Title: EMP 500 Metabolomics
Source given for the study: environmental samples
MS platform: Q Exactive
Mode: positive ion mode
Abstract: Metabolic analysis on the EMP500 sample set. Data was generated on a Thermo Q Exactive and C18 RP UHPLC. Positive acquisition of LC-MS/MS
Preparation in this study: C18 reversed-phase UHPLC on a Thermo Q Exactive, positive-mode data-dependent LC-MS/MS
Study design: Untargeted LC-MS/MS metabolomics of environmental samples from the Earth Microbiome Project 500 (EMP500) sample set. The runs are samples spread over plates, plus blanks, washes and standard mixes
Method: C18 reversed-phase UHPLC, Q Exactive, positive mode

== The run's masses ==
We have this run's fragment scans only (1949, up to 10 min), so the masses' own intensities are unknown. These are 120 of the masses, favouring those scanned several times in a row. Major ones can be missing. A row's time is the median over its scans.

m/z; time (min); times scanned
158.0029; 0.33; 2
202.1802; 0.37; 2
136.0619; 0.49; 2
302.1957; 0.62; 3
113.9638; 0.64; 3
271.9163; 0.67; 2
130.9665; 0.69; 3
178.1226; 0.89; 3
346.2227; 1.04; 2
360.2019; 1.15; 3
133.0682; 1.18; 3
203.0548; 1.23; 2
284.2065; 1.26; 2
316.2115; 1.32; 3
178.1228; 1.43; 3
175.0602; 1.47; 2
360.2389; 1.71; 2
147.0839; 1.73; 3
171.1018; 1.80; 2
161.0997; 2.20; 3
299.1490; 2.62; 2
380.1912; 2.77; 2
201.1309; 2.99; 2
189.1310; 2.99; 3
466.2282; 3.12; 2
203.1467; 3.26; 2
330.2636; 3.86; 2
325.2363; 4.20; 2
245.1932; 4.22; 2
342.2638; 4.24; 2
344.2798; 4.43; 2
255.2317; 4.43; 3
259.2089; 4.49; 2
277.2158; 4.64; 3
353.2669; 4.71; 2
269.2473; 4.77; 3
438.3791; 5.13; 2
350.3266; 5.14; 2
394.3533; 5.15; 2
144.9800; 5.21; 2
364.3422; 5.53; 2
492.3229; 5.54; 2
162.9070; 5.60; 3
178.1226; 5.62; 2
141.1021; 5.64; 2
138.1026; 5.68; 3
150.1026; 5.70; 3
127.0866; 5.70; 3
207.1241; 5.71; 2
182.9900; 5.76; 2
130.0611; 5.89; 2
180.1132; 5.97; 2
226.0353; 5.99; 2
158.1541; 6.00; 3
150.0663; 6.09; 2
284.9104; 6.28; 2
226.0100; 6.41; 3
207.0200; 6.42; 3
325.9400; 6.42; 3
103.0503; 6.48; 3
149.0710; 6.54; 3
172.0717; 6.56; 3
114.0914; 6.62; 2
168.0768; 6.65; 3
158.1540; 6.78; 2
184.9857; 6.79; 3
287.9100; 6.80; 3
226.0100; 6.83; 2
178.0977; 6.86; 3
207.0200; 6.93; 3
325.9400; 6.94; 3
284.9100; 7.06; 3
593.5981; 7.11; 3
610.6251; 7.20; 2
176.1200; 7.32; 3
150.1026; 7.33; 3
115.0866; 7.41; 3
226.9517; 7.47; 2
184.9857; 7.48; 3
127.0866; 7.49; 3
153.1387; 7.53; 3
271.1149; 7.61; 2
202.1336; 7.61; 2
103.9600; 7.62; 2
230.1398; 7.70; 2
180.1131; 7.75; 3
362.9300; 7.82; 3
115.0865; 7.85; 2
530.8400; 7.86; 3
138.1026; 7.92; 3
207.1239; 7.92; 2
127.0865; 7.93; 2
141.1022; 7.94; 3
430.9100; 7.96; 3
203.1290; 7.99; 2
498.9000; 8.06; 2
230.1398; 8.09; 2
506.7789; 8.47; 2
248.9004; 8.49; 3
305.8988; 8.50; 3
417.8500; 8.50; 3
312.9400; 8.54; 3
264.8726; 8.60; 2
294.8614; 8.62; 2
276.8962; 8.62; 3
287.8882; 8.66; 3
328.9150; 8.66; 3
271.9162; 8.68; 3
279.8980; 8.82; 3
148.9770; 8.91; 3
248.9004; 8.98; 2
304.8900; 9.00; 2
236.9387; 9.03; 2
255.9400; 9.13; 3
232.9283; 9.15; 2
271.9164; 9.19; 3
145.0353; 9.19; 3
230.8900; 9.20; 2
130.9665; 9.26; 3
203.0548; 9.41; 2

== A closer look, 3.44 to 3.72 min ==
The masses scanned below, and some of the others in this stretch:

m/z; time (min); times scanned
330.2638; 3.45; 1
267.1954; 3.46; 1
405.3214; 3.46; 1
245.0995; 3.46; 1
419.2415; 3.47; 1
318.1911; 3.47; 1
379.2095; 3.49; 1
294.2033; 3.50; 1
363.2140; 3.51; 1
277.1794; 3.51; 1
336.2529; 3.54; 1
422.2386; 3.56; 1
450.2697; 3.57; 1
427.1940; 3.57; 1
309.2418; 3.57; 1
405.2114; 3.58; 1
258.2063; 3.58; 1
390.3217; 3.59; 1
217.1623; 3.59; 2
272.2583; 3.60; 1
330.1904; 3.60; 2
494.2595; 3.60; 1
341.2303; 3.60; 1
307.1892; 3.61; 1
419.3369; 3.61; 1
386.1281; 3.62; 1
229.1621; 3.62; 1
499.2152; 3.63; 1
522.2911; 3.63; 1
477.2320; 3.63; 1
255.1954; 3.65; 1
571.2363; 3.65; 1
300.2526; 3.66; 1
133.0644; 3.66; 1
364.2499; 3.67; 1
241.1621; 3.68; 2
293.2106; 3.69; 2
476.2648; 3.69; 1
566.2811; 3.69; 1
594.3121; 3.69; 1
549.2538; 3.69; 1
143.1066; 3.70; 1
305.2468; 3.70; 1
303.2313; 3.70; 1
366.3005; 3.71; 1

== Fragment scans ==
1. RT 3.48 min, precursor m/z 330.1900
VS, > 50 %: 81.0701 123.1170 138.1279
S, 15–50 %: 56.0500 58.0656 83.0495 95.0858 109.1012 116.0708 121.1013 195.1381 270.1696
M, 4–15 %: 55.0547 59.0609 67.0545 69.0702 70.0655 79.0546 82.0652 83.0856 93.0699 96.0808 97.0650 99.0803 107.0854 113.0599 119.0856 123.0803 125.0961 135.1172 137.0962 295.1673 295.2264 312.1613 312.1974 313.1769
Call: C16H28NO6+; most likely C16H27NO6 as [M+H]+. No structure assigned. (p = 0.80).
Annotated peaks:
  270.1696 C14H24NO4+ loss of C2H4O2
  195.1381 C12H19O2+
  138.1279 C9H16N+
  137.0962 C9H13O+
  135.1172 C10H15+
  125.0961 C8H13O+
  123.1170 C9H15+
  123.0803 C8H11O+
  121.1013 C9H13+
  119.0856 C9H11+
  116.0708 C5H10NO2+
  113.0599 C6H9O2+
  109.1012 C8H13+
  107.0854 C8H11+
  99.0803 C6H11O+
  97.0650 C6H9O+
  96.0808 C6H10N+
  95.0858 C7H11+
  93.0699 C7H9+
  83.0856 C6H11+
  83.0495 C5H7O+
  82.0652 C5H8N+
  81.0701 C6H9+
  79.0546 C6H7+
  70.0655 C4H8N+
  69.0702 C5H9+
  67.0545 C5H7+
  58.0656 C3H8N+
  56.0500 C3H6N+
  55.0547 C4H7+

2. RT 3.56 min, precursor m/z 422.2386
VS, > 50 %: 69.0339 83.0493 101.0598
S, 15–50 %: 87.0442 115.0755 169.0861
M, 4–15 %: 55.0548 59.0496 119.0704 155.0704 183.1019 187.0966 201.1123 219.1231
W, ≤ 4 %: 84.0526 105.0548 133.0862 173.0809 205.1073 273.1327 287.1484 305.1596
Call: C19H36NO9+; most likely C19H32O9 as [M+NH4]+. No structure assigned. (p = 0.97). Likely class: Carboxylic acids and derivatives.
Annotated peaks:
  219.1231 C10H19O5+
  201.1123 C10H17O4+
  187.0966 C9H15O4+
  183.1019 C10H15O3+
  169.0861 C9H13O3+
  155.0704 C8H11O3+
  119.0704 C5H11O3+
  115.0755 C6H11O2+
  101.0598 C5H9O2+
  87.0442 C4H7O2+
  83.0493 C5H7O+
  69.0339 C4H5O+
  59.0496 C3H7O+
  55.0548 C4H7+

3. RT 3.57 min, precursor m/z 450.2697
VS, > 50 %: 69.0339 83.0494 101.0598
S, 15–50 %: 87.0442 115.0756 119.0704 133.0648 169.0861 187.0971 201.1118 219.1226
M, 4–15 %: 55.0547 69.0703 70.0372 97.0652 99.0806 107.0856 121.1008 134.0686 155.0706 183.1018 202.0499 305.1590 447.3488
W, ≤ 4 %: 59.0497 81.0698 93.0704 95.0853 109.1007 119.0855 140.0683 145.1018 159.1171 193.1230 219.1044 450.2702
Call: C21H40NO9+; most likely C21H36O9 as [M+NH4]+. No structure assigned. (p = 0.76).
Annotated peaks:
  450.2702 C21H40NO9+ precursor
  305.1590 C14H25O7+
  219.1226 C10H19O5+
  202.0499 C11H8NO3+
  201.1118 C10H17O4+
  187.0971 C9H15O4+
  183.1018 C10H15O3+
  169.0861 C9H13O3+
  155.0706 C8H11O3+
  133.0648 C9H9O+
  121.1008 C9H13+
  119.0704 C5H11O3+
  115.0756 C6H11O2+
  107.0856 C8H11+
  101.0598 C5H9O2+
  99.0806 C6H11O+
  97.0652 C6H9O+
  87.0442 C4H7O2+
  83.0494 C5H7O+
  69.0703 C5H9+
  69.0339 C4H5O+
  55.0547 C4H7+

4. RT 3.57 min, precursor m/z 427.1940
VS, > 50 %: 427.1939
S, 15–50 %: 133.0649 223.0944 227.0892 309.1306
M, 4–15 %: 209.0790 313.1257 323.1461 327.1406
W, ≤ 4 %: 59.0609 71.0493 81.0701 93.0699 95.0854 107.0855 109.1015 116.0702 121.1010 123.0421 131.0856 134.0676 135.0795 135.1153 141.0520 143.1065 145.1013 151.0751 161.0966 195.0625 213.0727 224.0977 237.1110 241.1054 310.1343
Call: Appears at about the same time as scan 2, and together they fit one molecule, C19H32O9, as [M+NH4]+ there and [M+Na]+ here. So this ion is probably C19H32NaO9+.
Annotated peaks:
  427.1939 C19H32NaO9+ precursor
  327.1406 C14H24NaO7+
  323.1461 C15H24NaO6+
  313.1257 C13H22NaO7+
  309.1306 C14H22NaO6+
  241.1054 C10H18NaO5+
  237.1110 C11H18NaO4+
  227.0892 C9H16NaO5+
  223.0944 C10H16NaO4+
  213.0727 C8H14NaO5+
  209.0790 C9H14NaO4+
  195.0625 C8H12NaO4+
  141.0520 C5H10NaO3+
  133.0649 C9H9O+
  123.0421 C5H8NaO2+
  95.0854 C7H11+

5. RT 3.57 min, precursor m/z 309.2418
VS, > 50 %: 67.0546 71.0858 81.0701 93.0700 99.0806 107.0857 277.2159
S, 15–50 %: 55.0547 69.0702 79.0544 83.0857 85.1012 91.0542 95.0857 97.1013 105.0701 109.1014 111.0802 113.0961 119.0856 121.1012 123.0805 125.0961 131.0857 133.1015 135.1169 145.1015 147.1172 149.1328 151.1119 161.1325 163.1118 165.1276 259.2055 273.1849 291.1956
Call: Tentatively the lipid FA 18:3;O methyl ester (C19H32O3, [M+H]+). (p = 0.61).
Annotated peaks:
  277.2159 C18H29O2+ loss of CH4O
  259.2055 C18H27O+
  165.1276 C11H17O+
  163.1118 C11H15O+
  161.1325 C12H17+
  151.1119 C10H15O+
  149.1328 C11H17+
  147.1172 C11H15+
  145.1015 C11H13+
  135.1169 C10H15+
  133.1015 C10H13+
  131.0857 C10H11+
  125.0961 C8H13O+
  123.0805 C8H11O+
  121.1012 C9H13+
  119.0856 C9H11+
  113.0961 C7H13O+
  111.0802 C7H11O+
  109.1014 C8H13+
  107.0857 C8H11+
  105.0701 C8H9+
  99.0806 C6H11O+
  97.1013 C7H13+
  95.0857 C7H11+
  93.0700 C7H9+
  91.0542 C7H7+
  85.1012 C6H13+
  83.0857 C6H11+
  81.0701 C6H9+
  79.0544 C6H7+
  71.0858 C5H11+
  69.0702 C5H9+
  67.0546 C5H7+
  55.0547 C4H7+

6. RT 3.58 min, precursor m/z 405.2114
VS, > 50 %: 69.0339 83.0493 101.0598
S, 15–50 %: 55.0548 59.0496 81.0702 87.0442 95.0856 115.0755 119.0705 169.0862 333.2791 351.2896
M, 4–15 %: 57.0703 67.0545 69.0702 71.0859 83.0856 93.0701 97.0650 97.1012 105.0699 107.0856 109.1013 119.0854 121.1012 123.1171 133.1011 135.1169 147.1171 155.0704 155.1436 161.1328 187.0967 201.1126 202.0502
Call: Elutes with scan 2, and the two masses fit one molecule, C19H32O9, as [M+NH4]+ there and [M+H]+ here. That would make the ion C19H33O9+.
Annotated peaks:
  201.1126 C10H17O4+
  187.0967 C9H15O4+
  169.0862 C9H13O3+
  161.1328 C12H17+
  155.1436 C10H19O+
  155.0704 C8H11O3+
  147.1171 C11H15+
  135.1169 C10H15+
  133.1011 C10H13+
  123.1171 C9H15+
  121.1012 C9H13+
  119.0854 C9H11+
  119.0705 C5H11O3+
  115.0755 C6H11O2+
  109.1013 C8H13+
  107.0856 C8H11+
  105.0699 C8H9+
  101.0598 C5H9O2+
  97.1012 C7H13+
  97.0650 C6H9O+
  95.0856 C7H11+
  93.0701 C7H9+
  87.0442 C4H7O2+
  83.0856 C6H11+
  83.0493 C5H7O+
  81.0702 C6H9+
  71.0859 C5H11+
  69.0702 C5H9+
  69.0339 C4H5O+
  67.0545 C5H7+
  59.0496 C3H7O+
  57.0703 C4H9+
  55.0548 C4H7+

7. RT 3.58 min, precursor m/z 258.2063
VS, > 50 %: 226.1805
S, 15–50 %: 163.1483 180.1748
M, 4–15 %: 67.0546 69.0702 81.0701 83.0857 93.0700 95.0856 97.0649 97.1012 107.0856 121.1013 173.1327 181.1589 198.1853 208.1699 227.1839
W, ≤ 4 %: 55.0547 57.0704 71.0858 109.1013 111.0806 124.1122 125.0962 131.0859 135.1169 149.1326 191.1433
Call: C14H28NO3+; most likely C14H27NO3 as [M+H]+. No structure assigned. (p = 0.99). Likely class: Fatty Acyls.
Ranked candidates for C14H27NO3 [M+H]+:
  9% COC(=O)CCCCCCCCCCCC(N)=O (in silico)
  3% 14-amino-14-oxotetradecanoic acid, NC(=O)CCCCCCCCCCCCC(=O)O (in silico)
  88% none of these
Annotated peaks:
  226.1805 C13H24NO2+ loss of CH4O
  208.1699 C13H22NO+
  198.1853 C12H24NO+ loss of C2H4O2
  181.1589 C12H21O+ loss of C2H7NO2
  180.1748 C12H22N+ loss of C2H6O3
  173.1327 C13H17+
  163.1483 C12H19+
  121.1013 C9H13+
  107.0856 C8H11+
  97.1012 C7H13+
  97.0649 C6H9O+
  95.0856 C7H11+
  93.0700 C7H9+
  83.0857 C6H11+
  81.0701 C6H9+
  69.0702 C5H9+
  67.0546 C5H7+

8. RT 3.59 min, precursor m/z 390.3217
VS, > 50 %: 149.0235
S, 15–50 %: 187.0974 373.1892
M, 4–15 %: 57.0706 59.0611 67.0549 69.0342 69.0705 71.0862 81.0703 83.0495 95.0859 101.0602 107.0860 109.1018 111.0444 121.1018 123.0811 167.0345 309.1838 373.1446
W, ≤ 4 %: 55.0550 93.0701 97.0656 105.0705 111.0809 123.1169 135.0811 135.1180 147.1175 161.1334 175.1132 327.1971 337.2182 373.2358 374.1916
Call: Ion formula C21H44NO5+; adduct and structure open. A better scan would help confirm this.

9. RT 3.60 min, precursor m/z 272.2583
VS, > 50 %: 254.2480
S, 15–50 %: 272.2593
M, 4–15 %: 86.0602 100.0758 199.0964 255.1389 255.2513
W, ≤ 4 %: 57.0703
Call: C16H34NO2+; most likely C16H33NO2 as [M+H]+. No structure assigned. (p = 0.80).
Ranked candidates for C16H33NO2 [M+H]+:
  11% CCCCCCCCCCCCN1CCOC(O)C1 (in silico)
  89% none of these
Annotated peaks:
  272.2593 C16H34NO2+ precursor
  254.2480 C16H32NO+ loss of H2O
  100.0758 C5H10NO+
  86.0602 C4H8NO+

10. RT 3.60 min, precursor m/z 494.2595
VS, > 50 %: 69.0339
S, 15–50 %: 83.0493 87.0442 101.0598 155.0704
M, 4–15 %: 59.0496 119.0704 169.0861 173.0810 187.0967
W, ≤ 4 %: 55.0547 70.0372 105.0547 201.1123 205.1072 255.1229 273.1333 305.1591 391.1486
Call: C22H40NO11+; most likely C22H36O11 as [M+NH4]+. No structure assigned. (p = 0.99). Likely class: Carboxylic acids and derivatives.
Annotated peaks:
  187.0967 C9H15O4+
  173.0810 C8H13O4+
  169.0861 C9H13O3+
  155.0704 C8H11O3+
  119.0704 C5H11O3+
  101.0598 C5H9O2+
  87.0442 C4H7O2+
  83.0493 C5H7O+
  69.0339 C4H5O+
  59.0496 C3H7O+

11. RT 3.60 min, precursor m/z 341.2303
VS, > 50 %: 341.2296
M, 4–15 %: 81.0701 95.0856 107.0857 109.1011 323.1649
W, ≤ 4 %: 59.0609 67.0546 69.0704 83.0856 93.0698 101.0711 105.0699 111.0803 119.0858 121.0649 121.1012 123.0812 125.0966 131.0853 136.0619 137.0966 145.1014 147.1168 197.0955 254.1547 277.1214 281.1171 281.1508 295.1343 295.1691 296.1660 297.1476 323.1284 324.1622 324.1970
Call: Small ions: 147.1168 C11H15+, 145.1014 C11H13+, 137.0966 C9H13O+, 131.0853 C10H11+, 125.0966 C8H13O+, 123.0812 C8H11O+, 121.1012 C9H13+, 119.0858 C9H11+, 109.1011 C8H13+, 107.0857 C8H11+, 105.0699 C8H9+, 101.0711 C4H9N2O+, 95.0856 C7H11+, 93.0698 C7H9+, 83.0856 C6H11+, 81.0701 C6H9+, 69.0704 C5H9+, 67.0546 C5H7+, 59.0609 C2H7N2+.

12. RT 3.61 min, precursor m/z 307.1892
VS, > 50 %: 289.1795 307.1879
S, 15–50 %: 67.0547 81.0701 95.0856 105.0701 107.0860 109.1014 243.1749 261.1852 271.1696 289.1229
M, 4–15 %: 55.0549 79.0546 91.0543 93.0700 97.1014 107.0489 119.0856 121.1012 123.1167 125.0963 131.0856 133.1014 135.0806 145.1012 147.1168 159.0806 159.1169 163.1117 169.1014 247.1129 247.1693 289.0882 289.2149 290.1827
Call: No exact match. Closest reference: FA 18:2;O3 ([M+H-2H2O]+ 293.2111), shifted by +13.9793 (+O -H2). Ion formula C18H27O4+. The link is tentative.
Annotated peaks:
  307.1879 C18H27O4+ precursor
  289.1795 C18H25O3+ loss of H2O
  271.1696 C18H23O2+ loss of 2 H2O
  261.1852 C17H25O2+ loss of CH2O2
  243.1749 C17H23O+ loss of CH2O2 + H2O
  163.1117 C11H15O+
  159.1169 C12H15+
  159.0806 C11H11O+
  147.1168 C11H15+
  145.1012 C11H13+
  135.0806 C9H11O+
  133.1014 C10H13+
  131.0856 C10H11+
  125.0963 C8H13O+
  123.1167 C9H15+
  121.1012 C9H13+
  119.0856 C9H11+
  109.1014 C8H13+
  107.0860 C8H11+
  107.0489 C7H7O+
  105.0701 C8H9+
  97.1014 C7H13+
  95.0856 C7H11+
  93.0700 C7H9+
  91.0543 C7H7+
  81.0701 C6H9+
  79.0546 C6H7+
  67.0547 C5H7+
  55.0549 C4H7+

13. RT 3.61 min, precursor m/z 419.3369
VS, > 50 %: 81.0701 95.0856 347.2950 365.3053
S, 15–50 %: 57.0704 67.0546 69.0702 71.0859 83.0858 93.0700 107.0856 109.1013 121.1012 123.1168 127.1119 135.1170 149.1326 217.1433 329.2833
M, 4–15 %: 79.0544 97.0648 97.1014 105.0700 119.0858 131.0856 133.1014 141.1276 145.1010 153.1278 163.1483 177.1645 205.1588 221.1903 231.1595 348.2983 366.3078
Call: Tentative composition C23H47O6+. This ion alone may not settle the call. (p = 0.66).
Annotated peaks:
  365.3053 C23H41O3+ loss of 3 H2O
  347.2950 C23H39O2+
  329.2833 C23H37O+
  231.1595 C12H23O4+
  221.1903 C15H25O+
  217.1433 C11H21O4+
  205.1588 C14H21O+
  177.1645 C13H21+
  163.1483 C12H19+
  153.1278 C10H17O+
  149.1326 C11H17+
  145.1010 C11H13+
  141.1276 C9H17O+
  135.1170 C10H15+
  133.1014 C10H13+
  131.0856 C10H11+
  127.1119 C8H15O+
  123.1168 C9H15+
  121.1012 C9H13+
  119.0858 C9H11+
  109.1013 C8H13+
  107.0856 C8H11+
  105.0700 C8H9+
  97.1014 C7H13+
  97.0648 C6H9O+
  95.0856 C7H11+
  93.0700 C7H9+
  83.0858 C6H11+
  81.0701 C6H9+
  79.0544 C6H7+
  71.0859 C5H11+
  69.0702 C5H9+
  67.0546 C5H7+
  57.0704 C4H9+

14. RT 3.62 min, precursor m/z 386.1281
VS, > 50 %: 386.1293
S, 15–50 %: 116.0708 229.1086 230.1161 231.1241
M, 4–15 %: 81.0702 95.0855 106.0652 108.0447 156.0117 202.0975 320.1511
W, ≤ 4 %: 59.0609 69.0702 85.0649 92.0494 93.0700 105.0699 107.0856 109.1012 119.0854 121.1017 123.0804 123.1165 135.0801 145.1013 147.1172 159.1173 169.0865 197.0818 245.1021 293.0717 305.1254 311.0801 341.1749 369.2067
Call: C18H20N5O3S+; most likely C18H19N5O3S as [M+H]+. No structure assigned. (p = 0.91).
Annotated peaks:
  386.1293 C18H20N5O3S+ precursor
  320.1511 C18H18N5O+ loss of H2O2S
  293.0717 C12H13N4O3S+ loss of C6H7N
  231.1241 C12H15N4O+
  230.1161 C12H14N4O+•
  229.1086 C12H13N4O+
  202.0975 C11H12N3O+
  197.0818 C11H9N4+
  169.0865 C9H13O3+
  156.0117 C6H6NO2S+
  145.1013 C11H13+
  121.1017 C9H13+
  119.0854 C9H11+
  116.0708 C5H10NO2+
  109.1012 C8H13+
  108.0447 C6H6NO+
  107.0856 C8H11+
  106.0652 C7H8N+
  105.0699 C8H9+
  95.0855 C7H11+
  93.0700 C7H9+
  92.0494 C6H6N+
  81.0702 C6H9+

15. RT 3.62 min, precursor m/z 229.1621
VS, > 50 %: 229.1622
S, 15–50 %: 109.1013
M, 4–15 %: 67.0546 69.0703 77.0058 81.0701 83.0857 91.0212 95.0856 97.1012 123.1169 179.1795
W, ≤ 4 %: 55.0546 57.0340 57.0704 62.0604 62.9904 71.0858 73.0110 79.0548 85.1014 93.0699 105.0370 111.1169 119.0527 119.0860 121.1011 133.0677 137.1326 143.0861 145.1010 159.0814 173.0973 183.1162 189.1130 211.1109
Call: C13H25OS+; most likely C13H24OS as [M+H]+. No structure assigned. (p = 0.89).
Annotated peaks:
  229.1622 C13H25OS+ precursor
  179.1795 C13H23+ loss of H2OS
  137.1326 C10H17+ loss of C3H8OS
  133.0677 C6H13OS+ loss of C7H12
  123.1169 C9H15+
  121.1011 C9H13+
  119.0860 C9H11+
  119.0527 C5H11OS+
  111.1169 C8H15+
  109.1013 C8H13+
  105.0370 C4H9OS+
  97.1012 C7H13+
  95.0856 C7H11+
  93.0699 C7H9+
  91.0212 C3H7OS+
  83.0857 C6H11+
  81.0701 C6H9+
  77.0058 C2H5OS+
  73.0110 C3H5S+
  71.0858 C5H11+
  69.0703 C5H9+
  67.0546 C5H7+
  62.9904 CH3OS+
  57.0704 C4H9+
  57.0340 C3H5O+
  55.0546 C4H7+

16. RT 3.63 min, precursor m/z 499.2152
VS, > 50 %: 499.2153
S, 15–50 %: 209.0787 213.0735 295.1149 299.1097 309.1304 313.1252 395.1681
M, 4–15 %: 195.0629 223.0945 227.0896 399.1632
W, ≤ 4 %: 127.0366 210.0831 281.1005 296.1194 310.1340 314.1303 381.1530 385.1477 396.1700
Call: Elutes with scan 10, and together they fit one molecule, C22H36O11, as [M+NH4]+ there and [M+Na]+ here. That would make the ion C22H36NaO11+.
Annotated peaks:
  499.2153 C22H36NaO11+ precursor
  395.1681 C18H28NaO8+
  313.1252 C13H22NaO7+
  309.1304 C14H22NaO6+
  299.1097 C12H20NaO7+
  295.1149 C13H20NaO6+
  281.1005 C12H18NaO6+
  227.0896 C9H16NaO5+
  223.0945 C10H16NaO4+
  213.0735 C8H14NaO5+
  209.0787 C9H14NaO4+
  195.0629 C8H12NaO4+
  127.0366 C4H8NaO3+

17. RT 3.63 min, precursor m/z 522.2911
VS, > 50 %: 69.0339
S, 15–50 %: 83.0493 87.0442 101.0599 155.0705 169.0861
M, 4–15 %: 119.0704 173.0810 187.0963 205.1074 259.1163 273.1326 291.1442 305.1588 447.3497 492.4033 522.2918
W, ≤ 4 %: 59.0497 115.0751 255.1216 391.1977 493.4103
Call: C24H44NO11+; most likely C24H40O11 as [M+NH4]+. No structure assigned. (p = 0.94). Likely class: Carboxylic acids and derivatives.
Annotated peaks:
  522.2918 C24H44NO11+ precursor
  305.1588 C14H25O7+
  291.1442 C13H23O7+
  273.1326 C13H21O6+
  205.1074 C9H17O5+
  187.0963 C9H15O4+
  173.0810 C8H13O4+
  169.0861 C9H13O3+
  155.0705 C8H11O3+
  119.0704 C5H11O3+
  101.0599 C5H9O2+
  87.0442 C4H7O2+
  83.0493 C5H7O+
  69.0339 C4H5O+

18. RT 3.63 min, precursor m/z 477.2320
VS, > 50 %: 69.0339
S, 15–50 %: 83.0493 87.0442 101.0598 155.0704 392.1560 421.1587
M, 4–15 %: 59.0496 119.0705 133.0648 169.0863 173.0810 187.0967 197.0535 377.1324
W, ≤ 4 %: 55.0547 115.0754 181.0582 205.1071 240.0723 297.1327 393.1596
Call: Comes out with scan 10, and the two masses fit one molecule, C22H36O11, as [M+NH4]+ there and [M+H]+ here. So this ion is probably C22H37O11+.
Annotated peaks:
  187.0967 C9H15O4+
  173.0810 C8H13O4+
  169.0863 C9H13O3+
  155.0704 C8H11O3+
  133.0648 C9H9O+
  119.0705 C5H11O3+
  101.0598 C5H9O2+
  87.0442 C4H7O2+
  83.0493 C5H7O+
  69.0339 C4H5O+
  59.0496 C3H7O+

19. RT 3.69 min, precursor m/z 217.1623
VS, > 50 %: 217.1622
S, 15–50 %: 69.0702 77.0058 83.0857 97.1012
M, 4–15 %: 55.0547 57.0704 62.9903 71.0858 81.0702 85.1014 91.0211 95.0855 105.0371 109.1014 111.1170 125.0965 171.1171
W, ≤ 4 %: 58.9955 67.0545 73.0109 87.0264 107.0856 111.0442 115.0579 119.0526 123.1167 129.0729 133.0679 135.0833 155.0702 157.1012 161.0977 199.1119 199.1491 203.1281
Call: C12H25OS+; most likely C12H24OS as [M+H]+. No structure assigned. (p = 0.93).
Ranked candidates for C12H24OS [M+H]+:
  10% CCCCCCCCCCCC=S=O (in silico)
  90% none of these
Annotated peaks:
  217.1622 C12H25OS+ precursor
  135.0833 C6H15OS+ loss of C6H10
  133.0679 C6H13OS+ loss of C6H12
  129.0729 C7H13S+ loss of C5H12O
  125.0965 C8H13O+
  123.1167 C9H15+
  119.0526 C5H11OS+ loss of C7H14
  115.0579 C6H11S+
  111.1170 C8H15+
  109.1014 C8H13+
  107.0856 C8H11+
  105.0371 C4H9OS+
  97.1012 C7H13+
  95.0855 C7H11+
  91.0211 C3H7OS+
  87.0264 C4H7S+
  85.1014 C6H13+
  83.0857 C6H11+
  81.0702 C6H9+
  77.0058 C2H5OS+
  73.0109 C3H5S+
  71.0858 C5H11+
  69.0702 C5H9+
  67.0545 C5H7+
  62.9903 CH3OS+
  57.0704 C4H9+
  55.0547 C4H7+

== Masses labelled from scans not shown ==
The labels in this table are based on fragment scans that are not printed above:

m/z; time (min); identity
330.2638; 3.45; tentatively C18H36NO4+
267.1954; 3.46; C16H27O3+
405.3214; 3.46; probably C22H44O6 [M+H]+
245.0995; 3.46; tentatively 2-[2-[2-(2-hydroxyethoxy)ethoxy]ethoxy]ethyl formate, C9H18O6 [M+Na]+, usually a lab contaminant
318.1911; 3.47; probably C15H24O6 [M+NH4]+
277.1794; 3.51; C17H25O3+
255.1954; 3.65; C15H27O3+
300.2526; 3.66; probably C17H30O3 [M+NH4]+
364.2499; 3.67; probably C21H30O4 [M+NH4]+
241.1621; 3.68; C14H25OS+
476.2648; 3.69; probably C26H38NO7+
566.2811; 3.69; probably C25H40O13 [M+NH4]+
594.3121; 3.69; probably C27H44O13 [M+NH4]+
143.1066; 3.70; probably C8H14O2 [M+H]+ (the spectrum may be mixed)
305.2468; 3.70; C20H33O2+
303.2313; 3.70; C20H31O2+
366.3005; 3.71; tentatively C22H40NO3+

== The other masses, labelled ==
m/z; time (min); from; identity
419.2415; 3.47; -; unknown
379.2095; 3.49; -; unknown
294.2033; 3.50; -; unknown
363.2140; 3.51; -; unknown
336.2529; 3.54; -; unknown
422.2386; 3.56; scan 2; probably C19H32O9 [M+NH4]+
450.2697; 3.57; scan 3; probably C21H36O9 [M+NH4]+
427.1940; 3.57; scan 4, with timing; probably [M+Na]+ of the molecule that gives 422.2386 (C19H32O9)
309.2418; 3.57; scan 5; tentatively FA 18:3;O methyl ester, C19H32O3 [M+H]+
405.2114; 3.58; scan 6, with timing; probably [M+H]+ of the molecule that gives 422.2386 (C19H32O9)
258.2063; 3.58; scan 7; probably C14H27NO3 [M+H]+
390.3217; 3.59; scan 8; probably C21H44NO5+
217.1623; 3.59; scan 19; probably C12H24OS [M+H]+
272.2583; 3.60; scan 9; probably C16H33NO2 [M+H]+
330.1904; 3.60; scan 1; probably C16H27NO6 [M+H]+
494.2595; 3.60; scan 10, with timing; probably [M+NH4]+ of the molecule that gives 477.2320 (C22H36O11)
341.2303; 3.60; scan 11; unknown
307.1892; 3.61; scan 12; C18H27O4+
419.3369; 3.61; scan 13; tentatively C23H47O6+
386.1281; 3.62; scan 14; probably C18H19N5O3S [M+H]+
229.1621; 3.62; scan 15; probably C13H24OS [M+H]+
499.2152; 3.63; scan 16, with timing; probably [M+Na]+ of the molecule that gives 477.2320 (C22H36O11)
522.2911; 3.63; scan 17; probably C24H40O11 [M+NH4]+
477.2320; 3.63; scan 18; probably C22H36O11 [M+H]+
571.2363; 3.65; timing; probably [M+Na]+ of the molecule that gives 566.2811 (C25H40O13)
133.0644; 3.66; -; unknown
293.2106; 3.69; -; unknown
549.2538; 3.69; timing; probably [M+H]+ of the molecule that gives 566.2811 (C25H40O13)

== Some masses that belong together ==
- At 3.56 min, 3 masses probably come from one molecule, C19H32O9: 422.2386 [M+NH4]+, 405.2114 [M+H]+ and 427.1940 [M+Na]+.
- At 3.63 min, 3 masses probably come from one molecule, C22H36O11: 477.2320 [M+H]+, 499.2152 [M+Na]+ and 494.2595 [M+NH4]+.
- At 3.69 min, 3 masses probably come from one molecule, C25H40O13: 566.2811 [M+NH4]+, 549.2538 [M+H]+ and 571.2363 [M+Na]+.